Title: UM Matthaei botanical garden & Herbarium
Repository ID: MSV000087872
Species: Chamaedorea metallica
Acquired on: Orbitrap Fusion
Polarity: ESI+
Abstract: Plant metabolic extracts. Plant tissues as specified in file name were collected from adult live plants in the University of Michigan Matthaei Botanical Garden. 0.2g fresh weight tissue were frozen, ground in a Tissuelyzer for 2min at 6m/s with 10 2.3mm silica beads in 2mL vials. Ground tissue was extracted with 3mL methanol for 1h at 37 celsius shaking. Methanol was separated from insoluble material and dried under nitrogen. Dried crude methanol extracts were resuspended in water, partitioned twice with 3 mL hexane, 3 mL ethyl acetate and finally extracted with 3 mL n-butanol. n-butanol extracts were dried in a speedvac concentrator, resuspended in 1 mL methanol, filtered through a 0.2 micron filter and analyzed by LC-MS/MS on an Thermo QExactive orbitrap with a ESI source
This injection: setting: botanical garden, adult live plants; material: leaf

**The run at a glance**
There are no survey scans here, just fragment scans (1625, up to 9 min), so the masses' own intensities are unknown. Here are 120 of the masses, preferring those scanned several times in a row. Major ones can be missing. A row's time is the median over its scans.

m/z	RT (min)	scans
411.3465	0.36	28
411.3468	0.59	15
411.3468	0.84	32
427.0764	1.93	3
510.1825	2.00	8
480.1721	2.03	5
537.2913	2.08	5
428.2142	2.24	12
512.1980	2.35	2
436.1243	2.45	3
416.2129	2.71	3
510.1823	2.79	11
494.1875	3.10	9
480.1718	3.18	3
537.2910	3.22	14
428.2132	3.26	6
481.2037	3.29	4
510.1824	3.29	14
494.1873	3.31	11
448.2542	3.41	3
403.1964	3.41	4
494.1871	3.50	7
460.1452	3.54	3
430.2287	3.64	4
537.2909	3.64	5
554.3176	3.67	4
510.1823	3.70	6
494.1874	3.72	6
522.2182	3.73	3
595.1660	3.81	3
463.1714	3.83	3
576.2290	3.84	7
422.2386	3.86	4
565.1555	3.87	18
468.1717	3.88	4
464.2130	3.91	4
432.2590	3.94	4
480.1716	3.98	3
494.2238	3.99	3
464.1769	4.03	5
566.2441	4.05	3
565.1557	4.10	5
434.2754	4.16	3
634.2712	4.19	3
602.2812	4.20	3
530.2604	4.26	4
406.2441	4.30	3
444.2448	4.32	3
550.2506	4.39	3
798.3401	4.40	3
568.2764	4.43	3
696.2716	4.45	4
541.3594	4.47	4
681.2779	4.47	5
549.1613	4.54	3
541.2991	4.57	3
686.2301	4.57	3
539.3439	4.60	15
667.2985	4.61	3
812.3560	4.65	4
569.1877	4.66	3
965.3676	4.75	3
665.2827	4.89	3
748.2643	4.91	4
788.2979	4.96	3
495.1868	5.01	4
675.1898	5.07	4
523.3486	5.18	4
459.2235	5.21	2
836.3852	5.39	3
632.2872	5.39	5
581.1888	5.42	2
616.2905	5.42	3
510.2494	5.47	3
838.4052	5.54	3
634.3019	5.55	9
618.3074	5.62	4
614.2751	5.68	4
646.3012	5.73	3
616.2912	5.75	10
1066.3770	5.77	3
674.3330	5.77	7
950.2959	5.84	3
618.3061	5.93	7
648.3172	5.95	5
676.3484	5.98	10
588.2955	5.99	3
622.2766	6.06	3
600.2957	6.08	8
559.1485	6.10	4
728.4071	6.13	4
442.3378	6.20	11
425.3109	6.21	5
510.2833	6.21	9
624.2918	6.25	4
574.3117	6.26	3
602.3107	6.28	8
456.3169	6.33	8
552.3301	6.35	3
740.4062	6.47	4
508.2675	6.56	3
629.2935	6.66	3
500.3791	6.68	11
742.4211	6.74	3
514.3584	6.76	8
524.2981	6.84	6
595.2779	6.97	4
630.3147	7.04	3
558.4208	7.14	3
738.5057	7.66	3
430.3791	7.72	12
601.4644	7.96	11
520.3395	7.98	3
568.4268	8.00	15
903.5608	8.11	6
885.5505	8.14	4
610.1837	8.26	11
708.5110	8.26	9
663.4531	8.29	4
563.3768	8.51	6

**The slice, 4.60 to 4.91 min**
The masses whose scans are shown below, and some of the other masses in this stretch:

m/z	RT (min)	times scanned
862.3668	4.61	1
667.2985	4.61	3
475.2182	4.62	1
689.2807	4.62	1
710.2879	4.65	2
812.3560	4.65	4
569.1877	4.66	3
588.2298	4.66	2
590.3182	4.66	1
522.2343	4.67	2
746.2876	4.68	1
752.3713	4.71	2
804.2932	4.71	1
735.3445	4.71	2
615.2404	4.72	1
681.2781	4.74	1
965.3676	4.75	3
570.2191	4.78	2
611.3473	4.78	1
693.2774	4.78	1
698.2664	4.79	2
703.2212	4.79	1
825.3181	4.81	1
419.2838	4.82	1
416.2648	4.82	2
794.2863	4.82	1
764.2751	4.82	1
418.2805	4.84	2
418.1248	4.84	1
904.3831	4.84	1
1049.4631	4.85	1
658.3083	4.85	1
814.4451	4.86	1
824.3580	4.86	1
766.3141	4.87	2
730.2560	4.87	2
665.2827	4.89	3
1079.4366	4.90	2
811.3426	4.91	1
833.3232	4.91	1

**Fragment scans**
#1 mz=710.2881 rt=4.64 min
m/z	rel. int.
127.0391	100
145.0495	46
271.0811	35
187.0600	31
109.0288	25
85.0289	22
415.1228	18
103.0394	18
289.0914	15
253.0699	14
Likely formula C30H44O18 ([M+NH4]+, ion C30H48NO18+). (p = 0.95).
Assigned peaks: 415.1228: C18H23O11+ | 289.0914: C12H17O8+ | 271.0811: C12H15O7+ | 253.0699: C12H13O6+ | 187.0600: C8H11O5+ | 145.0495: C6H9O4+ | 109.0288: C6H5O2+ | 103.0394: C4H7O3+ | 85.0289: C4H5O2+

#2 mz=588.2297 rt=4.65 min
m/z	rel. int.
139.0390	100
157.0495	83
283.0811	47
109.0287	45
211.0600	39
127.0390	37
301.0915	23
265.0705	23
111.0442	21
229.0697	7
Best ion formula, uncertain: C26H38NO14+. (p = 0.73).
Assigned peaks: 301.0915: C13H17O8+ | 283.0811: C13H15O7+ | 265.0705: C13H13O6+ | 211.0600: C10H11O5+ | 157.0495: C7H9O4+ | 139.0390: C7H7O3+ | 111.0442: C6H7O2+ | 109.0287: C6H5O2+

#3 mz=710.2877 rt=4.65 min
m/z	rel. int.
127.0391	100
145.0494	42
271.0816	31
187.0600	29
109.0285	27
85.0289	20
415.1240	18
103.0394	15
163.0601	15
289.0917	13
Likely formula C30H44O18 ([M+NH4]+, ion C30H48NO18+). (p = 0.95).
Assigned peaks: 415.1240: C18H23O11+ | 289.0917: C12H17O8+ | 271.0816: C12H15O7+ | 187.0600: C8H11O5+ | 163.0601: C6H11O5+ | 145.0494: C6H9O4+ | 109.0285: C6H5O2+ | 103.0394: C4H7O3+ | 85.0289: C4H5O2+

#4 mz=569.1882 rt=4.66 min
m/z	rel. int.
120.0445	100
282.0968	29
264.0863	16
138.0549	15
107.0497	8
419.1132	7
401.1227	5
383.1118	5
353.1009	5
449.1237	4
The ion is C26H33O14+. A better scan would help confirm this. Much of the strong signal is not assigned to this ion.

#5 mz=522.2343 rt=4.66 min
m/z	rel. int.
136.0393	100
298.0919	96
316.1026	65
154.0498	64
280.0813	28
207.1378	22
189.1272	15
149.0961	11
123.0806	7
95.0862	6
Best ion formula, uncertain: C26H36NO10+. (p = 0.78).
Assigned peaks: 316.1026: C13H18NO8+ | 298.0919: C13H16NO7+ | 280.0813: C13H14NO6+ | 207.1378: C13H19O2+ | 189.1272: C13H17O+ | 154.0498: C7H8NO3+ | 149.0961: C10H13O+ | 136.0393: C7H6NO2+ | 123.0806: C8H11O+ | 95.0862: C7H11+

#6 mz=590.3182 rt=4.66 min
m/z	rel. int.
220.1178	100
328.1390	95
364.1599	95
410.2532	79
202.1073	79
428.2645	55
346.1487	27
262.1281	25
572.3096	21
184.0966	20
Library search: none. Ranked ion formulas (unconfirmed): C28H48NO12+ 0.89. Under C28H48NO12+: fragment formulas: 572.3096 C28H46NO11+, 428.2645 C22H38NO7+, 410.2532 C22H36NO6+, 364.1599 C15H26NO9+, 346.1487 C15H24NO8+, 328.1390 C15H22NO7+, 262.1281 C11H20NO6+, 220.1178 C9H18NO5+, 202.1073 C9H16NO4+, 184.0966 C9H14NO3+. Precursor loses H2O to 572.3096, C6H10O5 to 428.2645, C6H12O6 to 410.2532.

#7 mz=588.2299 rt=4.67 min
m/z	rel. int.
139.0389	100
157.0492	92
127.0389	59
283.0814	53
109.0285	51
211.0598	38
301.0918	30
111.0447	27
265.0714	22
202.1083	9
Best ion formula, uncertain: C26H38NO14+. (p = 0.73).
Assigned peaks: 301.0918: C13H17O8+ | 283.0814: C13H15O7+ | 265.0714: C13H13O6+ | 211.0598: C10H11O5+ | 202.1083: C9H16NO4+ | 157.0492: C7H9O4+ | 139.0389: C7H7O3+ | 111.0447: C6H7O2+ | 109.0285: C6H5O2+

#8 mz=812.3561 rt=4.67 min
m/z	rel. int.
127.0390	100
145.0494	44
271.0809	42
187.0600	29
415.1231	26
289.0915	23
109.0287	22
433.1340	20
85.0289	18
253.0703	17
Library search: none. Formula: undetermined. Small ions: 109.0287 C6H5O2+, 85.0289 C4H5O2+.

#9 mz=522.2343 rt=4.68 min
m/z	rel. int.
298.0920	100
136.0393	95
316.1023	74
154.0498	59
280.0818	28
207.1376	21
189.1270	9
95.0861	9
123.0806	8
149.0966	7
Best ion formula, uncertain: C26H36NO10+. (p = 0.78).
Assigned peaks: 316.1023: C13H18NO8+ | 298.0920: C13H16NO7+ | 280.0818: C13H14NO6+ | 207.1376: C13H19O2+ | 189.1270: C13H17O+ | 154.0498: C7H8NO3+ | 149.0966: C10H13O+ | 136.0393: C7H6NO2+ | 123.0806: C8H11O+ | 95.0861: C7H11+

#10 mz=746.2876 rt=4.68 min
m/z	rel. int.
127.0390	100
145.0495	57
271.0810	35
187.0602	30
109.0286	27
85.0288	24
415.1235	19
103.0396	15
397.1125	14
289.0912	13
Best ion formula, uncertain: C33H48NO18+. (p = 0.81).
Assigned peaks: 415.1235: C18H23O11+ | 397.1125: C18H21O10+ | 289.0912: C12H17O8+ | 271.0810: C12H15O7+ | 187.0602: C8H11O5+ | 145.0495: C6H9O4+ | 109.0286: C6H5O2+ | 103.0396: C4H7O3+ | 85.0288: C4H5O2+

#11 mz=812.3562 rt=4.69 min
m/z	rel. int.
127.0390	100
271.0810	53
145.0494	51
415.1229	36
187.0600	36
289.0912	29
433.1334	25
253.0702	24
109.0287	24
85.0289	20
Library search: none. Formula: undetermined. Small ions: 109.0287 C6H5O2+, 85.0289 C4H5O2+.

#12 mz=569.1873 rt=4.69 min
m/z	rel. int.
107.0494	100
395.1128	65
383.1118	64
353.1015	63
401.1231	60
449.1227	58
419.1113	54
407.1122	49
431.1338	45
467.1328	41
Likely formula C26H32O14 ([M+H]+, ion C26H33O14+). (p = 0.98).
Assigned peaks: 467.1328: C25H23O9+ | 449.1227: C25H21O8+ | 431.1338: C22H23O9+ | 419.1113: C24H19O7+ | 407.1122: C23H19O7+ | 401.1231: C21H21O8+ | 107.0494: C7H7O+

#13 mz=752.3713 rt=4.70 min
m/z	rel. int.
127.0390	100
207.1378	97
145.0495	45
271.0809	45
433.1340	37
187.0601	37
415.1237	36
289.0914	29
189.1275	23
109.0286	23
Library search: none. Formula: undetermined. Small ions: 109.0286 C6H5O2+.

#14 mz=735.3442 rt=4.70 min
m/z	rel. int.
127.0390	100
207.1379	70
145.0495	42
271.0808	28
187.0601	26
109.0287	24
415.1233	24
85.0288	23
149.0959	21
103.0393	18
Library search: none. Ranked ion formulas (unconfirmed): C34H55O17+ 0.86. If right, neutral C34H54O17, [M+H]+. Under C34H55O17+: fragment formulas: 415.1233 C18H23O11+, 271.0808 C12H15O7+, 207.1379 C13H19O2+, 187.0601 C8H11O5+, 149.0959 C10H13O+, 145.0495 C6H9O4+, 109.0287 C6H5O2+, 103.0393 C4H7O3+, 85.0288 C4H5O2+.

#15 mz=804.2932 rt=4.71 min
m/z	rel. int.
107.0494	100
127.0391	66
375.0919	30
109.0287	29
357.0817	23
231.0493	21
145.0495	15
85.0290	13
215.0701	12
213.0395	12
Likely formula C35H46O20 ([M+NH4]+, ion C35H50NO20+). (p = 0.79).
Assigned peaks: 375.0919: C15H19O11+ | 357.0817: C15H17O10+ | 231.0493: C9H11O7+ | 215.0701: C13H11O3+ | 213.0395: C9H9O6+ | 145.0495: C6H9O4+ | 109.0287: C6H5O2+ | 107.0494: C7H7O+ | 85.0290: C4H5O2+

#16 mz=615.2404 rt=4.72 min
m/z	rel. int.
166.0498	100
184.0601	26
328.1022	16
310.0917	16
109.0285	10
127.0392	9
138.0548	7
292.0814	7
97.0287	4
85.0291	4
Best ion formula, uncertain: C27H44KO13+. This ion alone may not settle the call. Much of the strong signal is not assigned to this ion.

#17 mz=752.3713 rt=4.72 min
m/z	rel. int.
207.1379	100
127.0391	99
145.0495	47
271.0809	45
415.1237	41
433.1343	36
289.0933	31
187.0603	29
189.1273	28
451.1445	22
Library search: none. Formula: undetermined.

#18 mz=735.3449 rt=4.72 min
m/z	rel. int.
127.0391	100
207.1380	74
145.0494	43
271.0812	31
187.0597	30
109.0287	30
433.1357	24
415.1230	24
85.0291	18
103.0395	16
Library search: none. Formula: undetermined. Small ions: 109.0287 C6H5O2+, 103.0395 C4H7O3+, 85.0291 C4H5O2+.

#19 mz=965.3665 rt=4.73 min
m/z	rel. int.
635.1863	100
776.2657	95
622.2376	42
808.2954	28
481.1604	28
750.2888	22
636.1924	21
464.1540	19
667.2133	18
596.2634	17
Best ion formula, uncertain: C50H58N2NaO16+. This ion alone may not settle the call. (p = 0.69)

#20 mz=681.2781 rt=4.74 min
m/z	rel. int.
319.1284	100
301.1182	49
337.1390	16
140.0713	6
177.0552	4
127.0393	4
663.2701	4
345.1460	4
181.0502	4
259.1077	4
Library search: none. Ranked ion formulas (unconfirmed): C34H41N4O11+ 0.08. Small ions: 140.0713 C7H10NO2+.

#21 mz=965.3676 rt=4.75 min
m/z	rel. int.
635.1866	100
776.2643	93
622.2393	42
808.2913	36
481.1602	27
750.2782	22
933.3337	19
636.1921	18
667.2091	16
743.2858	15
Best ion formula, uncertain: C50H58N2NaO16+. This ion alone may not settle the call. (p = 0.52).
Assigned peaks: 776.2643: C39H45NaO15+•

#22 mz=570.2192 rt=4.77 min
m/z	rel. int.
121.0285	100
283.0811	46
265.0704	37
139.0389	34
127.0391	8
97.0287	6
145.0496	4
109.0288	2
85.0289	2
Likely formula C26H32O13 ([M+NH4]+, ion C26H36NO13+). (p = 0.99).
Possible structures for C26H32O13 [M+NH4]+ (probability): O=C(OCC1OC(OC2C(O)C(CO)OC(OCc3ccccc3)C2O)C(O)C(O)C1O)c1ccc(O)cc1: 0.06 | O=C(OCC1OC(OC2C(CO)OC(OCc3ccccc3)C(O)C2O)C(O)C(O)C1O)c1ccc(O)cc1: 0.04 | not listed: 0.90
Assigned peaks: 283.0811: C13H15O7+ | 265.0704: C13H13O6+ | 139.0389: C7H7O3+ | 121.0285: C7H5O2+ | 97.0287: C5H5O2+

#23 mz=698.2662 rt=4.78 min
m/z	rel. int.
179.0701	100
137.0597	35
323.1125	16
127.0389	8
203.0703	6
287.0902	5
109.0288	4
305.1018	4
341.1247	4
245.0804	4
Best ion formula, uncertain: C32H44NO16+. This ion alone may not settle the call. (p = 0.69).
Assigned peaks: 341.1247: C16H21O8+ | 323.1125: C16H19O7+ | 305.1018: C16H17O6+ | 203.0703: C12H11O3+ | 179.0701: C10H11O3+ | 137.0597: C8H9O2+ | 109.0288: C6H5O2+

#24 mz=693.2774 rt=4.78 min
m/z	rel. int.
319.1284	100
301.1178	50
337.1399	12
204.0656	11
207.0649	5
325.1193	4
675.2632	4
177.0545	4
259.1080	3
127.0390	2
Likely formula C35H40N4O11 ([M+H]+, ion C35H41N4O11+). (p = 0.74).
Possible structures for C35H40N4O11 [M+H]+ (probability): COC(=O)C1C(=O)c2c([nH]c(Cc3[nH]c(C=O)c(C)c3CCO)c2C)C1c1[nH]c(C=C2NC(=O)C(C(O)CO)=C2CO)c(C)c1CCC(=O)O (in silico): 0.11 | not listed: 0.89
Assigned peaks: 337.1399: C16H21N2O6+ | 325.1193: C18H17N2O4+ | 319.1284: C16H19N2O5+ | 301.1178: C16H17N2O4+ | 207.0649: C11H11O4+ | 204.0656: C11H10NO3+

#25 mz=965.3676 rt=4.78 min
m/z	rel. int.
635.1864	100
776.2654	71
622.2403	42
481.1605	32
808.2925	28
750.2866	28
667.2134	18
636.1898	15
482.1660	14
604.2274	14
Best ion formula, uncertain: C50H58N2NaO16+. This ion alone may not settle the call. (p = 0.59).
Assigned peaks: 622.2403: C35H37NNaO8+

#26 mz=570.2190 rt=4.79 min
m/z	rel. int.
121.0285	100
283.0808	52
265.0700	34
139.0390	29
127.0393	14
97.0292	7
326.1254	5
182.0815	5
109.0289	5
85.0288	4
Likely formula C26H32O13 ([M+NH4]+, ion C26H36NO13+). (p = 0.98).
Possible structures for C26H32O13 [M+NH4]+ (probability): O=C(OCC1OC(OC2C(O)C(CO)OC(OCc3ccccc3)C2O)C(O)C(O)C1O)c1ccc(O)cc1: 0.06 | O=C(OCC1OC(OC2C(CO)OC(OCc3ccccc3)C(O)C2O)C(O)C(O)C1O)c1ccc(O)cc1: 0.04 | not listed: 0.90
Assigned peaks: 326.1254: C15H20NO7+ | 283.0808: C13H15O7+ | 265.0700: C13H13O6+ | 182.0815: C9H12NO3+ | 139.0390: C7H7O3+ | 121.0285: C7H5O2+ | 109.0289: C6H5O2+ | 97.0292: C5H5O2+

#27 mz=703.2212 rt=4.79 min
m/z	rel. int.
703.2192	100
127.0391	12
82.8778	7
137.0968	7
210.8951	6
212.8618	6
Best ion formula, uncertain: C32H40NaO16+.

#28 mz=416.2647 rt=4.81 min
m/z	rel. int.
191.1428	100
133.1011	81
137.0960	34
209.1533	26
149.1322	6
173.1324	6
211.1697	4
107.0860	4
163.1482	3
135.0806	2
Likely formula C21H34O7 ([M+NH4]+, ion C21H38NO7+). (p = 0.74).
Assigned peaks: 211.1697: C13H23O2+ | 209.1533: C13H21O2+ | 191.1428: C13H19O+ | 173.1324: C13H17+ | 149.1322: C11H17+ | 137.0960: C9H13O+ | 133.1011: C10H13+

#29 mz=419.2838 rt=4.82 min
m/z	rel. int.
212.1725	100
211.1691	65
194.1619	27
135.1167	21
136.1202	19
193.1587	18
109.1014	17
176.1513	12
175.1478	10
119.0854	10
Best ion formula, uncertain: C21H40NO7+. What was isolated is the M+1 isotope of that ion.

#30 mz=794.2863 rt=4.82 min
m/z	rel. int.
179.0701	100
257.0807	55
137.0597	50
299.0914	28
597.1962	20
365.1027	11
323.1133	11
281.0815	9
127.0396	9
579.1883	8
Likely formula C37H44O18 ([M+NH4]+, ion C37H48NO18+). (p = 0.71).
Assigned peaks: 597.1962: C31H33O12+ | 365.1027: C21H17O6+ | 323.1133: C16H19O7+ | 299.0914: C17H15O5+ | 281.0815: C17H13O4+ | 257.0807: C15H13O4+ | 179.0701: C10H11O3+ | 137.0597: C8H9O2+

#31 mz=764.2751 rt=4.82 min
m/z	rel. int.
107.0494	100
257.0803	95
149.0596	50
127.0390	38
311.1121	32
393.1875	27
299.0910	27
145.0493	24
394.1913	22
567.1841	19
Best ion formula, uncertain: C36H46NO17+. (p = 0.60).
Assigned peaks: 567.1841: C30H31O11+ | 394.1913: C28H26O2+• | 393.1875: C28H25O2+ | 311.1121: C15H19O7+ | 299.0910: C17H15O5+ | 257.0803: C15H13O4+ | 149.0596: C9H9O2+ | 145.0493: C6H9O4+ | 107.0494: C7H7O+

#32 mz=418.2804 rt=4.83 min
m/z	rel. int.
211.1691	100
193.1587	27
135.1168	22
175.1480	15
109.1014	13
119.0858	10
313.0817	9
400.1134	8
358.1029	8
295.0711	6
Likely formula C21H36O7 ([M+NH4]+, ion C21H40NO7+). (p = 0.89).
Assigned peaks: 211.1691: C13H23O2+ | 193.1587: C13H21O+ | 175.1480: C13H19+ | 135.1168: C10H15+ | 119.0858: C9H11+ | 109.1014: C8H13+

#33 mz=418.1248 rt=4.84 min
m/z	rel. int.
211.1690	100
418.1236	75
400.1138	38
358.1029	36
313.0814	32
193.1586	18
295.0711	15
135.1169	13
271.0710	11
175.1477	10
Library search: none. Ranked ion formulas (unconfirmed): C15H26NNaO9P+ 0.14. Precursor loses H2O to 400.1138, C2H4O2 to 358.1029. Small ions: 135.1169 C10H15+.

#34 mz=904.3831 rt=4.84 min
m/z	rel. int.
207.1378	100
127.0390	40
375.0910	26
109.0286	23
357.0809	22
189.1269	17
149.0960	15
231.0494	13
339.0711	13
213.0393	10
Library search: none. Formula: undetermined. Small ions: 109.0286 C6H5O2+.

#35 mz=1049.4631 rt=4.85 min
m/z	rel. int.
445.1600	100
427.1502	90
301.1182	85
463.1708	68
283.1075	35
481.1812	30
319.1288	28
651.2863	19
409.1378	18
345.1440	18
Best ion formula, uncertain: C52H73O22+. This ion alone may not settle the call. (p = 0.73).
Assigned peaks: 651.2863: C29H47O16+ | 481.1812: C34H25O3+ | 463.1708: C34H23O2+ | 445.1600: C34H21O+ | 427.1502: C34H19+

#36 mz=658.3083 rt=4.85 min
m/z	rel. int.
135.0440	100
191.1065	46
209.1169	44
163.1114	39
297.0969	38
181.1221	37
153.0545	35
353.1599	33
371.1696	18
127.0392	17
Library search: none. Ranked ion formulas (unconfirmed): C31H48NO14+ 0.68. If right, neutral C31H44O14, [M+NH4]+. Under C31H48NO14+: assigned ions: 371.1696 C18H27O8+, 353.1599 C18H25O7+, 297.0969 C14H17O7+, 209.1169 C12H17O3+, 191.1065 C12H15O2+, 181.1221 C11H17O2+, 163.1114 C11H15O+, 153.0545 C8H9O3+, 135.0440 C8H7O2+.

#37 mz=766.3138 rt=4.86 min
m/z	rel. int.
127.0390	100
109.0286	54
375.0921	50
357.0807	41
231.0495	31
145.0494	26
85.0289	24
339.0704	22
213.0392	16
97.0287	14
Best ion formula, uncertain: C33H52NO19+. (p = 0.67).
Assigned peaks: 375.0921: C15H19O11+ | 357.0807: C15H17O10+ | 339.0704: C15H15O9+ | 231.0495: C9H11O7+ | 213.0392: C9H9O6+ | 145.0494: C6H9O4+ | 109.0286: C6H5O2+ | 97.0287: C5H5O2+ | 85.0289: C4H5O2+

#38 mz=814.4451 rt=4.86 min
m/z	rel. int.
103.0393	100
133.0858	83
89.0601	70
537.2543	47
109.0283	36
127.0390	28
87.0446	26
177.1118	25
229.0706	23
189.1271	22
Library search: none. Formula: undetermined. Small ions: 103.0393 C4H7O3+, 89.0601 C4H9O2+, 87.0446 C4H7O2+. Commonly read as 89.0601 (polyethylene glycol unit), though other structures fit.

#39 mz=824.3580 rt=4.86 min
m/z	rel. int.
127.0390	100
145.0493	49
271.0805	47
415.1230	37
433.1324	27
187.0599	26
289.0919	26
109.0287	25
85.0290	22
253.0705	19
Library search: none. Formula: undetermined. Small ions: 109.0287 C6H5O2+, 85.0290 C4H5O2+.

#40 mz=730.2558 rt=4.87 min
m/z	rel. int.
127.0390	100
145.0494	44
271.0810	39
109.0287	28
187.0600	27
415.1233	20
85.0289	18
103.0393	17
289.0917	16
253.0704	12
Likely formula C32H40O18 ([M+NH4]+, ion C32H44NO18+). (p = 0.83).
Assigned peaks: 415.1233: C18H23O11+ | 289.0917: C12H17O8+ | 271.0810: C12H15O7+ | 253.0704: C12H13O6+ | 187.0600: C8H11O5+ | 145.0494: C6H9O4+ | 109.0287: C6H5O2+ | 103.0393: C4H7O3+ | 85.0289: C4H5O2+

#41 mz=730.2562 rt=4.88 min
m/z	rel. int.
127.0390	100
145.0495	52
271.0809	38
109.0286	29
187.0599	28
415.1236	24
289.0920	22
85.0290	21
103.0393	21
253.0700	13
Likely formula C32H40O18 ([M+NH4]+, ion C32H44NO18+). (p = 0.82).
Assigned peaks: 415.1236: C18H23O11+ | 289.0920: C12H17O8+ | 271.0809: C12H15O7+ | 253.0700: C12H13O6+ | 187.0599: C8H11O5+ | 145.0495: C6H9O4+ | 109.0286: C6H5O2+ | 103.0393: C4H7O3+ | 85.0290: C4H5O2+

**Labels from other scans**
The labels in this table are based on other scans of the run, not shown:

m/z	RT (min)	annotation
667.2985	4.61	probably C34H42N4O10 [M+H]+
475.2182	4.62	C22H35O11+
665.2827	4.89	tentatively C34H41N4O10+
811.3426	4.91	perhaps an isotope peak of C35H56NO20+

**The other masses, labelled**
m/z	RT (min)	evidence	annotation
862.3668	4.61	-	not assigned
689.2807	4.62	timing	probably [M+Na]+ of the molecule that gives 667.2985 (C34H42N4O10)
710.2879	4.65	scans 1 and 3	probably C30H44O18 [M+NH4]+
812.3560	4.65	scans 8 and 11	not assigned
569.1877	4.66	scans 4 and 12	probably C26H32O14 [M+H]+
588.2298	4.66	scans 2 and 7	tentatively C26H38NO14+
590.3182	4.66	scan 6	not assigned
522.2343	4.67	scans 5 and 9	tentatively C26H36NO10+
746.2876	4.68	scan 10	tentatively C33H48NO18+
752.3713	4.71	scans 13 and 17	not assigned
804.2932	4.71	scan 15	probably C35H46O20 [M+NH4]+
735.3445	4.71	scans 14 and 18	not assigned
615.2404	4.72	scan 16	tentatively C27H44KO13+ (the spectrum may be mixed)
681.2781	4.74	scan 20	not assigned
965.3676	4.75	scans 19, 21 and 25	tentatively C50H58N2NaO16+
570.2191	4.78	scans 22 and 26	probably C26H32O13 [M+NH4]+
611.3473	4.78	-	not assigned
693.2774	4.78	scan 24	probably C35H40N4O11 [M+H]+
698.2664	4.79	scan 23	tentatively C32H44NO16+
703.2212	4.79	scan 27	tentatively C32H40NaO16+
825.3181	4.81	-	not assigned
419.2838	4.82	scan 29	perhaps an isotope peak of C21H40NO7+
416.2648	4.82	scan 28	probably C21H34O7 [M+NH4]+
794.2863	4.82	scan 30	probably C37H44O18 [M+NH4]+
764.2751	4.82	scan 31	tentatively C36H46NO17+
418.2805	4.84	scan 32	probably C21H36O7 [M+NH4]+
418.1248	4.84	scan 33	not assigned
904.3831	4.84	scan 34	not assigned
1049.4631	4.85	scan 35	tentatively C52H73O22+
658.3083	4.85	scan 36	not assigned
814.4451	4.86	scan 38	not assigned
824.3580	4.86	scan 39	not assigned
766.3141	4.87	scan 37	tentatively C33H52NO19+
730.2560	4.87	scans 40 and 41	probably C32H40O18 [M+NH4]+
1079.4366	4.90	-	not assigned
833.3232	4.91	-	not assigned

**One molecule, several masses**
- At 4.61 min, 2 masses probably come from one molecule, C34H42N4O10: 667.2985 [M+H]+ and 689.2807 [M+Na]+.